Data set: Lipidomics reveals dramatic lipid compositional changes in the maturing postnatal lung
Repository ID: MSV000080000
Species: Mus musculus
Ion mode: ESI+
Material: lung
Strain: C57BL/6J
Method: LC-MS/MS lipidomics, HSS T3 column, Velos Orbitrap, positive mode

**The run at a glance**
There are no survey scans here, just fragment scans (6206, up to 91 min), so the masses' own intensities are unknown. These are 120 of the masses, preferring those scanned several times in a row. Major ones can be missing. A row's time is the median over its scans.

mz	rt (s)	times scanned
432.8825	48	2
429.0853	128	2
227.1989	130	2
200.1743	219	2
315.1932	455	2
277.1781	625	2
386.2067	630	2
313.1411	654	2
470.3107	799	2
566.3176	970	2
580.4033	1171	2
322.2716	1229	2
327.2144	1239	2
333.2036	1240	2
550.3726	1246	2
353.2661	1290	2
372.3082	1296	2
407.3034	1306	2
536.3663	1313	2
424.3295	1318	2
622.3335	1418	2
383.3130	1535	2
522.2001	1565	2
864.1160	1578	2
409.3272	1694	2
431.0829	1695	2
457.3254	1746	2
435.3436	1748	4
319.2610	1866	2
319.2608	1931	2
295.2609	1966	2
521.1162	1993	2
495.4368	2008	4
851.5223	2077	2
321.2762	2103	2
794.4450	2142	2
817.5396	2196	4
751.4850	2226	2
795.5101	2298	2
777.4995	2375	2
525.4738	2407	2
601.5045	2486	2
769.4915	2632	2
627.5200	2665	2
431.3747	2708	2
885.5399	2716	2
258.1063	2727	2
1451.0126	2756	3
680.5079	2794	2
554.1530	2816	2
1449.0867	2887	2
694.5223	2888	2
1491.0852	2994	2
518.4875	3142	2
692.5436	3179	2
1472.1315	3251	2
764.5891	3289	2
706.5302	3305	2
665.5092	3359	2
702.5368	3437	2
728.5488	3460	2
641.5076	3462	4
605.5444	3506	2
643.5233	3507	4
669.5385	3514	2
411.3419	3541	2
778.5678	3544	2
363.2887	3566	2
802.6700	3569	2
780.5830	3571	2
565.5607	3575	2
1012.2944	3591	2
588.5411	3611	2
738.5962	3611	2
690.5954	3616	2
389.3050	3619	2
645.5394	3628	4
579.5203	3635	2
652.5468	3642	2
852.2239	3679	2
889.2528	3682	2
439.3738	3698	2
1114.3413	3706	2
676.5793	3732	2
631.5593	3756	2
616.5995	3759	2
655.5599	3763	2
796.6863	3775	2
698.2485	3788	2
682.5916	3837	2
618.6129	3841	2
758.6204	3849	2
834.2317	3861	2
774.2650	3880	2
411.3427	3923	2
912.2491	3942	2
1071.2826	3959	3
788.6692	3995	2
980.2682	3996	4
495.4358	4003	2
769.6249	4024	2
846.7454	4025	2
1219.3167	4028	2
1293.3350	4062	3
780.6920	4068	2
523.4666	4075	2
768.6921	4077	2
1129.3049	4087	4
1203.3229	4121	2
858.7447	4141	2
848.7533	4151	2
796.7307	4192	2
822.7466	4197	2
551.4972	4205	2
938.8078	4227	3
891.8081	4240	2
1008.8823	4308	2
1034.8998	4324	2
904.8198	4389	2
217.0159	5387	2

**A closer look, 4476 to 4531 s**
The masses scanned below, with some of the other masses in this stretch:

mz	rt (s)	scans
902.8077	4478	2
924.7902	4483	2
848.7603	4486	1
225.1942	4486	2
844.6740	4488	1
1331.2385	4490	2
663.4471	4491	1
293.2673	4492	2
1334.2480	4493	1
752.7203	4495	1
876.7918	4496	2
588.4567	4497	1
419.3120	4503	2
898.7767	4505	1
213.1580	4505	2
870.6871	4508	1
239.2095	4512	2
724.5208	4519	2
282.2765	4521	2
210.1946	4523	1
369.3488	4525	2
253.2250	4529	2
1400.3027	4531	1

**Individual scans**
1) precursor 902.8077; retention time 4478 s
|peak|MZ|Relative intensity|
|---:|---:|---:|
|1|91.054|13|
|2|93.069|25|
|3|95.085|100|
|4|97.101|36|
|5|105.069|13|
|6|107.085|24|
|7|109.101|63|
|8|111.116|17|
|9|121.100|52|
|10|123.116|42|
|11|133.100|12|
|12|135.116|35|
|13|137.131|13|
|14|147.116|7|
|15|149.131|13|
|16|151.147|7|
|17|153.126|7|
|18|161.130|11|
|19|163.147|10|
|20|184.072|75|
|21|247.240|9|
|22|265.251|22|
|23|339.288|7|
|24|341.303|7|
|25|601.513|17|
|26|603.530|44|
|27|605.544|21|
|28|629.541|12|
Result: [M+NH4]+ of TG 54:3, C57H104O6 (rule-based lipid annotation).
Annotated peaks:
605.544 = C39H73O4+
603.530 = C39H71O4+
601.513 = C39H69O4+
341.303 = C21H41O3+
339.288 = C21H39O3+
265.251 = C18H33O+
247.240 = C18H31+
163.147 = C12H19+
153.126 = C10H17O+
151.147 = C11H19+
149.131 = C11H17+
147.116 = C11H15+
137.131 = C10H17+
135.116 = C10H15+
133.100 = C10H13+
123.116 = C9H15+
121.100 = C9H13+
111.116 = C8H15+
109.101 = C8H13+
107.085 = C8H11+
105.069 = C8H9+
97.101 = C7H13+
95.085 = C7H11+
93.069 = C7H9+
91.054 = C7H7+

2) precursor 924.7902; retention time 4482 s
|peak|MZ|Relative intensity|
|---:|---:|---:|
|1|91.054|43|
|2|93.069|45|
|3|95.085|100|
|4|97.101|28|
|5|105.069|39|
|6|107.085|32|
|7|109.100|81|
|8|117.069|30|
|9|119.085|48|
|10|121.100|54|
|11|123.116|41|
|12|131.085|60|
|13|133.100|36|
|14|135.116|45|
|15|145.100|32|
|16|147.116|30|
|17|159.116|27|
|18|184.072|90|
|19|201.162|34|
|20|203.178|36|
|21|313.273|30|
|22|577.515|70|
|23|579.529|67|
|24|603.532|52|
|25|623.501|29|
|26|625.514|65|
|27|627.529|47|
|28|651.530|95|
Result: Level 3: TG 56:6 | C59H102O6 | [M+NH4]+.
Annotated peaks:
651.530 = C43H71O4+
627.529 = C41H71O4+
625.514 = C41H69O4+
623.501 = C41H67O4+
603.532 = C39H71O4+
579.529 = C37H71O4+
577.515 = C37H69O4+
313.273 = C19H37O3+
203.178 = C15H23+
201.162 = C15H21+
159.116 = C12H15+
147.116 = C11H15+
145.100 = C11H13+
135.116 = C10H15+
133.100 = C10H13+
131.085 = C10H11+
123.116 = C9H15+
121.100 = C9H13+
119.085 = C9H11+
117.069 = C9H9+
109.100 = C8H13+
107.085 = C8H11+
105.069 = C8H9+
97.101 = C7H13+
95.085 = C7H11+
93.069 = C7H9+
91.054 = C7H7+

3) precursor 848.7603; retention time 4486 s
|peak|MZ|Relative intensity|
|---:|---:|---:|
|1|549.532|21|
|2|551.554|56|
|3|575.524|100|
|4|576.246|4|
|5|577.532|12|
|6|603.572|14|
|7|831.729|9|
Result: Best ion formula, uncertain: C53H102NO6+. This scan alone may not settle the call.

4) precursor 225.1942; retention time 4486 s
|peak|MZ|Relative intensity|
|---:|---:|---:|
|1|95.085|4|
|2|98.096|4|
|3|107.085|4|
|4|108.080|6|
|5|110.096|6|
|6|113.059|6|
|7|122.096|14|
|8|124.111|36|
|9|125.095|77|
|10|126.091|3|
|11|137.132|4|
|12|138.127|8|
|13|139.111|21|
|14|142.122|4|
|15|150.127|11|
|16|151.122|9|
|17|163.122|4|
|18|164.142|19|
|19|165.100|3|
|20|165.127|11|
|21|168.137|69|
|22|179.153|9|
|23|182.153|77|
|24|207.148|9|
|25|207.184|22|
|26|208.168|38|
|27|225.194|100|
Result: Likely formula C13H24N2O ([M+H]+, ion C13H25N2O+). Estimated probability 0.79.
Annotated peaks:
225.194 = C13H25N2O+ precursor
208.168 = C13H22NO+
207.184 = C13H23N2+
182.153 = C11H20NO+
179.153 = C11H19N2+
168.137 = C10H18NO+
165.127 = C11H17O+
164.142 = C11H18N+
163.122 = C10H15N2+
151.122 = C9H15N2+
150.127 = C10H16N+
142.122 = C8H16NO+
139.111 = C9H15O+
138.127 = C9H16N+
137.132 = C10H17+
126.091 = C7H12NO+
125.095 = C8H13O+
124.111 = C8H14N+
122.096 = C8H12N+
110.096 = C7H12N+
108.080 = C7H10N+
107.085 = C8H11+
98.096 = C6H12N+
95.085 = C7H11+

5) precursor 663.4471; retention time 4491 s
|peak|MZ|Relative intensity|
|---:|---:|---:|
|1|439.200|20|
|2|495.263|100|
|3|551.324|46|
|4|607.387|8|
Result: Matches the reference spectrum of Tris(2,4-di-tert-butylphenyl)phosphate. Formula C42H63O4P, ion [M+H]+, structure CC(C)(C)c1ccc(OP(=O)(Oc2ccc(C(C)(C)C)cc2C(C)(C)C)Oc2ccc(C(C)(C)C)cc2C(C)(C)C)c(C(C)(C)C)c1. Compound class: Organic phosphoric acids and derivatives.
Annotated peaks:
607.387 = C38H56O4P+
551.324 = C34H48O4P+
495.263 = C30H40O4P+
439.200 = C26H32O4P+

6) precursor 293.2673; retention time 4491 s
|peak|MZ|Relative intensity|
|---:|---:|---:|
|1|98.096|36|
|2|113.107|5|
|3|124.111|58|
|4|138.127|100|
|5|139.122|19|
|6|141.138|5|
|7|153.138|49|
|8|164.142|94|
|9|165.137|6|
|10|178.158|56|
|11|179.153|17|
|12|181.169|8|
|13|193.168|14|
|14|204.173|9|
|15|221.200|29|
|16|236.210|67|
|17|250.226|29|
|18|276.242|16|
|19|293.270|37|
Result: Likely formula C17H32N4 ([M+H]+, ion C17H33N4+). Estimated probability 0.95.
Annotated peaks:
293.270 = C17H33N4+ precursor
276.242 = C17H30N3+
250.226 = C15H28N3+
236.210 = C14H26N3+
221.200 = C14H25N2+
204.173 = C14H22N+
193.168 = C12H21N2+
181.169 = C11H21N2+
179.153 = C11H19N2+
178.158 = C12H20N+
165.137 = C10H17N2+
164.142 = C11H18N+
153.138 = C9H17N2+
141.138 = C8H17N2+
139.122 = C8H15N2+
138.127 = C9H16N+
124.111 = C8H14N+
113.107 = C6H13N2+
98.096 = C6H12N+

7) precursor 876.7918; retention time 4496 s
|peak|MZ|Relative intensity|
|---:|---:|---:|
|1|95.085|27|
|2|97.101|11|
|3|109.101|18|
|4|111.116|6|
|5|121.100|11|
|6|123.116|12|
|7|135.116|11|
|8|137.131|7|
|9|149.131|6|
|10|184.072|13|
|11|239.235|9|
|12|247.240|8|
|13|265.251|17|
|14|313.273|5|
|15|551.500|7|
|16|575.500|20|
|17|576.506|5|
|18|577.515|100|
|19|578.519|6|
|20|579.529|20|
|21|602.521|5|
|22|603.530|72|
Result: triacylglycerol; TG 52:2; C55H102O6; [M+NH4]+.
Annotated peaks:
603.530 = C39H71O4+
579.529 = C37H71O4+
577.515 = C37H69O4+
575.500 = C37H67O4+
551.500 = C35H67O4+
313.273 = C19H37O3+
265.251 = C18H33O+
247.240 = C18H31+
239.235 = C16H31O+
149.131 = C11H17+
137.131 = C10H17+
135.116 = C10H15+
123.116 = C9H15+
121.100 = C9H13+
111.116 = C8H15+
109.101 = C8H13+
97.101 = C7H13+
95.085 = C7H11+

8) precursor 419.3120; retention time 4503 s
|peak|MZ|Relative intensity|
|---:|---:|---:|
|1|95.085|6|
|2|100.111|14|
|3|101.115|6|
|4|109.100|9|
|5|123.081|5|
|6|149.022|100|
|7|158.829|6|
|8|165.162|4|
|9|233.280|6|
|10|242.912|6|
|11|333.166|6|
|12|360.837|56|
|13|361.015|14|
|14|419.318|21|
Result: Likely formula C26H42O4 ([M+H]+, ion C26H43O4+). Estimated probability 0.95. Likely class: Benzene and substituted derivatives.
Annotated peaks:
419.318 = C26H43O4+ precursor
165.162 = C12H21+
149.022 = C8H5O3+
109.100 = C8H13+
95.085 = C7H11+

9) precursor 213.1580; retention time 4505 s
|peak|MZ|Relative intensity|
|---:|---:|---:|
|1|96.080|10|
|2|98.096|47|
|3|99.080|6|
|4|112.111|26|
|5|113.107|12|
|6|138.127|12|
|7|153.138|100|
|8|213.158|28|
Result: The ion is C11H21N2O2+. Estimated probability 0.99.
Annotated peaks:
213.158 = C11H21N2O2+ precursor
153.138 = C9H17N2+
138.127 = C9H16N+
113.107 = C6H13N2+
112.111 = C7H14N+
99.080 = C6H11O+
98.096 = C6H12N+
96.080 = C6H10N+

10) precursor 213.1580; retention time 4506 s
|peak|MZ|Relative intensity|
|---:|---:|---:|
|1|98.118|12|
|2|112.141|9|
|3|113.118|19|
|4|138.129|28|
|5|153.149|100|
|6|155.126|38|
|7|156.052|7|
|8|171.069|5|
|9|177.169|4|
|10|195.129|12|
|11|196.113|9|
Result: Likely formula C11H20N2O2 ([M+H]+, ion C11H21N2O2+). Estimated probability 0.73.

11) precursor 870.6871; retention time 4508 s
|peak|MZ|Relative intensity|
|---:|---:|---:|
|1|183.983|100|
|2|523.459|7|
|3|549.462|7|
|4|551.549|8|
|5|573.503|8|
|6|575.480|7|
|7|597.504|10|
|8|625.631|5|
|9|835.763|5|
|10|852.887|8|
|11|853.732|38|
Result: Best ion formula, uncertain: C50H97NO8P+. Some main peaks are unassigned, so the spectrum may be mixed.

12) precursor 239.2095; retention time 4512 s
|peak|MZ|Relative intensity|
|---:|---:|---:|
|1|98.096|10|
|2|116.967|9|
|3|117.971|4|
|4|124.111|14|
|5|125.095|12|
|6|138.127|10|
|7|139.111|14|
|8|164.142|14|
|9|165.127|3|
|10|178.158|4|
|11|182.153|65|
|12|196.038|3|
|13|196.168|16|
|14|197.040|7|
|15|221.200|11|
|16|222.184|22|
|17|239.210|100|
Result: Likely formula C14H26N2O ([M+H]+, ion C14H27N2O+). Estimated probability 0.72.
Annotated peaks:
239.210 = C14H27N2O+ precursor
222.184 = C14H24NO+
221.200 = C14H25N2+
196.168 = C12H22NO+
182.153 = C11H20NO+
178.158 = C12H20N+
165.127 = C11H17O+
164.142 = C11H18N+
139.111 = C9H15O+
138.127 = C9H16N+
125.095 = C8H13O+
124.111 = C8H14N+
98.096 = C6H12N+

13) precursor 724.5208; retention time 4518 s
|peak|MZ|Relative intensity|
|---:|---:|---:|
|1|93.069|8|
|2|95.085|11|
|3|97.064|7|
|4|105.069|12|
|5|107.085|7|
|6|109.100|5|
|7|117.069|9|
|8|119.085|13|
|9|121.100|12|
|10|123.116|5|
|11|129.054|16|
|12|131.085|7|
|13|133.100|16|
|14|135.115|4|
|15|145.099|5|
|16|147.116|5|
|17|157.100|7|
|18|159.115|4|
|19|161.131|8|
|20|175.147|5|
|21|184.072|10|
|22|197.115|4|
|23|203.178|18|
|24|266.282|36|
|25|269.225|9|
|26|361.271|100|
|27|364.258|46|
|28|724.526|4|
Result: The ion is C41H75NO7P+. Estimated probability 1.00. Likely class: Glycerophospholipids.
Annotated peaks:
724.526 = C41H75NO7P+ precursor
364.258 = C18H39NO4P+
361.271 = C23H37O3+
269.225 = C20H29+
266.282 = C18H36N+
203.178 = C15H23+
197.115 = C11H17O3+
184.072 = C5H15NO4P+
175.147 = C13H19+
161.131 = C12H17+
157.100 = C12H13+
147.116 = C11H15+
145.099 = C11H13+
135.115 = C10H15+
133.100 = C10H13+
131.085 = C10H11+
129.054 = C6H9O3+
123.116 = C9H15+
121.100 = C9H13+
119.085 = C9H11+
117.069 = C9H9+
109.100 = C8H13+
107.085 = C8H11+
105.069 = C8H9+
97.064 = C6H9O+
95.085 = C7H11+
93.069 = C7H9+

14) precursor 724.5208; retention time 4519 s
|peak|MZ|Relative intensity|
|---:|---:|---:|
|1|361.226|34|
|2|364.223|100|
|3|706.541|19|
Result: The ion is C41H75NO7P+. Estimated probability 0.98. Likely class: Glycerophospholipids. This scan alone may not settle the call.

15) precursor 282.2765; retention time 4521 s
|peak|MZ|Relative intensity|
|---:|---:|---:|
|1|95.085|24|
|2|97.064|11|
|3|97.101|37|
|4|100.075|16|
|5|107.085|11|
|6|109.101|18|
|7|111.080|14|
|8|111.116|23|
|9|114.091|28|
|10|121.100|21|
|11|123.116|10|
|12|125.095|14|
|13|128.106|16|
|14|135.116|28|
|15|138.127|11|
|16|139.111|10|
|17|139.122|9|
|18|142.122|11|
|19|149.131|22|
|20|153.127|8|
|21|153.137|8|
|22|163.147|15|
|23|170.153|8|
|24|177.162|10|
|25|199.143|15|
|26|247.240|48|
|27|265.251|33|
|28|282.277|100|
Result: [M+H]+ of C18H35NO. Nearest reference: FA 18:1 amide; the fit is partial. (fatty acid amide).
Annotated peaks:
282.277 = C18H36NO+ precursor
265.251 = C18H33O+
247.240 = C18H31+
170.153 = C10H20NO+
153.127 = C10H17O+
149.131 = C11H17+
142.122 = C8H16NO+
139.111 = C9H15O+
135.116 = C10H15+
128.106 = C7H14NO+
125.095 = C8H13O+
123.116 = C9H15+
121.100 = C9H13+
114.091 = C6H12NO+
111.116 = C8H15+
111.080 = C7H11O+
109.101 = C8H13+
107.085 = C8H11+
100.075 = C5H10NO+
97.101 = C7H13+
97.064 = C6H9O+
95.085 = C7H11+

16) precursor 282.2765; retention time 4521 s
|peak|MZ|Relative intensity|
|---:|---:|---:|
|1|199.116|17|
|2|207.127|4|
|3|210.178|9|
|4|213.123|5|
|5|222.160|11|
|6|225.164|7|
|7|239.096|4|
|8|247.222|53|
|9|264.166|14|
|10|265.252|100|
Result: The ion is C18H36NO+. Estimated probability 0.96.
Annotated peaks:
265.252 = C18H33O+

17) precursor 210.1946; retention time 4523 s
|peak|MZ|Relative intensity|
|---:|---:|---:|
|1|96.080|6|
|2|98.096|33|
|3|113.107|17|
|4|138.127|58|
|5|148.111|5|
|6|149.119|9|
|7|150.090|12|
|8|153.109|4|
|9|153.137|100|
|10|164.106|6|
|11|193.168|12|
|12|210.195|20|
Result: Likely formula C12H23N3 ([M+H]+, ion C12H24N3+). Estimated probability 0.85.
Annotated peaks:
210.195 = C12H24N3+ precursor
193.168 = C12H21N2+
153.137 = C9H17N2+
138.127 = C9H16N+
113.107 = C6H13N2+
98.096 = C6H12N+
96.080 = C6H10N+

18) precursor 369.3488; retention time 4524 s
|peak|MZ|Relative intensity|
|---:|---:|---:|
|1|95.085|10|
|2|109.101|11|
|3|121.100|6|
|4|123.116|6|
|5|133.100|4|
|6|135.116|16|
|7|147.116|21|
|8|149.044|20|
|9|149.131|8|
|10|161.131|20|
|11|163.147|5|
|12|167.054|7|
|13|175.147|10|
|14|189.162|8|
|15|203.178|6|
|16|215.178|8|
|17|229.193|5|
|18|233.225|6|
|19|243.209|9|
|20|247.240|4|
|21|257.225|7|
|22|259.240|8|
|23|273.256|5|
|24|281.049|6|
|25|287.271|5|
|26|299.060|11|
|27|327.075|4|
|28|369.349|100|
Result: By mass alone: 163.147 C12H19+, 161.131 C12H17+, 149.131 C11H17+, 147.116 C11H15+, 135.116 C10H15+, 133.100 C10H13+, 123.116 C9H15+, 121.100 C9H13+, 109.101 C8H13+, 95.085 C7H11+. No confident formula. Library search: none.

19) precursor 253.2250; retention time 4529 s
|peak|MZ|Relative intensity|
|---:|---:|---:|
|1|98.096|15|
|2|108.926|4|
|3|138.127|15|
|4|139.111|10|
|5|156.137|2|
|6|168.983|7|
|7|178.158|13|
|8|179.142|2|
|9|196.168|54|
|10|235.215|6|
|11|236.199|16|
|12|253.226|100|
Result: The ion is C15H29N2O+. Estimated probability 0.99.
Annotated peaks:
253.226 = C15H29N2O+ precursor
236.199 = C15H26NO+
235.215 = C15H27N2+
196.168 = C12H22NO+
179.142 = C12H19O+
178.158 = C12H20N+
156.137 = C9H18NO+
139.111 = C9H15O+
138.127 = C9H16N+
98.096 = C6H12N+

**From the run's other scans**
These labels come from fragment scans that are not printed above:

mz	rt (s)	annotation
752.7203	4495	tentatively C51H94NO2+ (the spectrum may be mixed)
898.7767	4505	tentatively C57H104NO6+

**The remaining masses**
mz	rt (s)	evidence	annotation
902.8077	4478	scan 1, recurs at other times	TG 54:3, C57H104O6 [M+NH4]+ (perhaps background, or a peak's tail)
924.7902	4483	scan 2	TG 56:6, C59H102O6 [M+NH4]+
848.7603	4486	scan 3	tentatively C53H102NO6+
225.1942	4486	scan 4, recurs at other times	probably C13H24N2O [M+H]+ (perhaps background, or a peak's tail)
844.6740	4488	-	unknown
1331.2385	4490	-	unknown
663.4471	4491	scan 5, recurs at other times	putatively Tris(2,4-di-tert-butylphenyl)phosphate, C42H63O4P [M+H]+, usually a lab contaminant (perhaps background, or a peak's tail)
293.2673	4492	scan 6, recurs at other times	probably C17H32N4 [M+H]+ (perhaps background, or a peak's tail)
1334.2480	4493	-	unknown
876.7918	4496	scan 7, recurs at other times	TG 52:2, C55H102O6 [M+NH4]+ (perhaps background, or a peak's tail)
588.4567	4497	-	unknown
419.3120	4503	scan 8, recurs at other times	probably C26H42O4 [M+H]+ (perhaps background, or a peak's tail)
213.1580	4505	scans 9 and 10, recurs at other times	probably C11H20N2O2 [M+H]+ (perhaps background, or a peak's tail)
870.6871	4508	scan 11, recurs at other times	tentatively C50H97NO8P+ (the spectrum may be mixed) (perhaps background, or a peak's tail)
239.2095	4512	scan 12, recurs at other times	probably C14H26N2O [M+H]+ (perhaps background, or a peak's tail)
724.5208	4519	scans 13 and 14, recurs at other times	C41H75NO7P+ (perhaps background, or a peak's tail)
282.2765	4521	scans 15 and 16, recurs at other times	tentatively FA 18:1 amide or an isomer, C18H35NO [M+H]+, usually a lab contaminant (perhaps background, or a peak's tail)
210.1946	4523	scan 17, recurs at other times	probably C12H23N3 [M+H]+ (perhaps background, or a peak's tail)
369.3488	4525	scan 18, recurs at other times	unknown (perhaps background, or a peak's tail)
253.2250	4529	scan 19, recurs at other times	C15H29N2O+ (perhaps background, or a peak's tail)
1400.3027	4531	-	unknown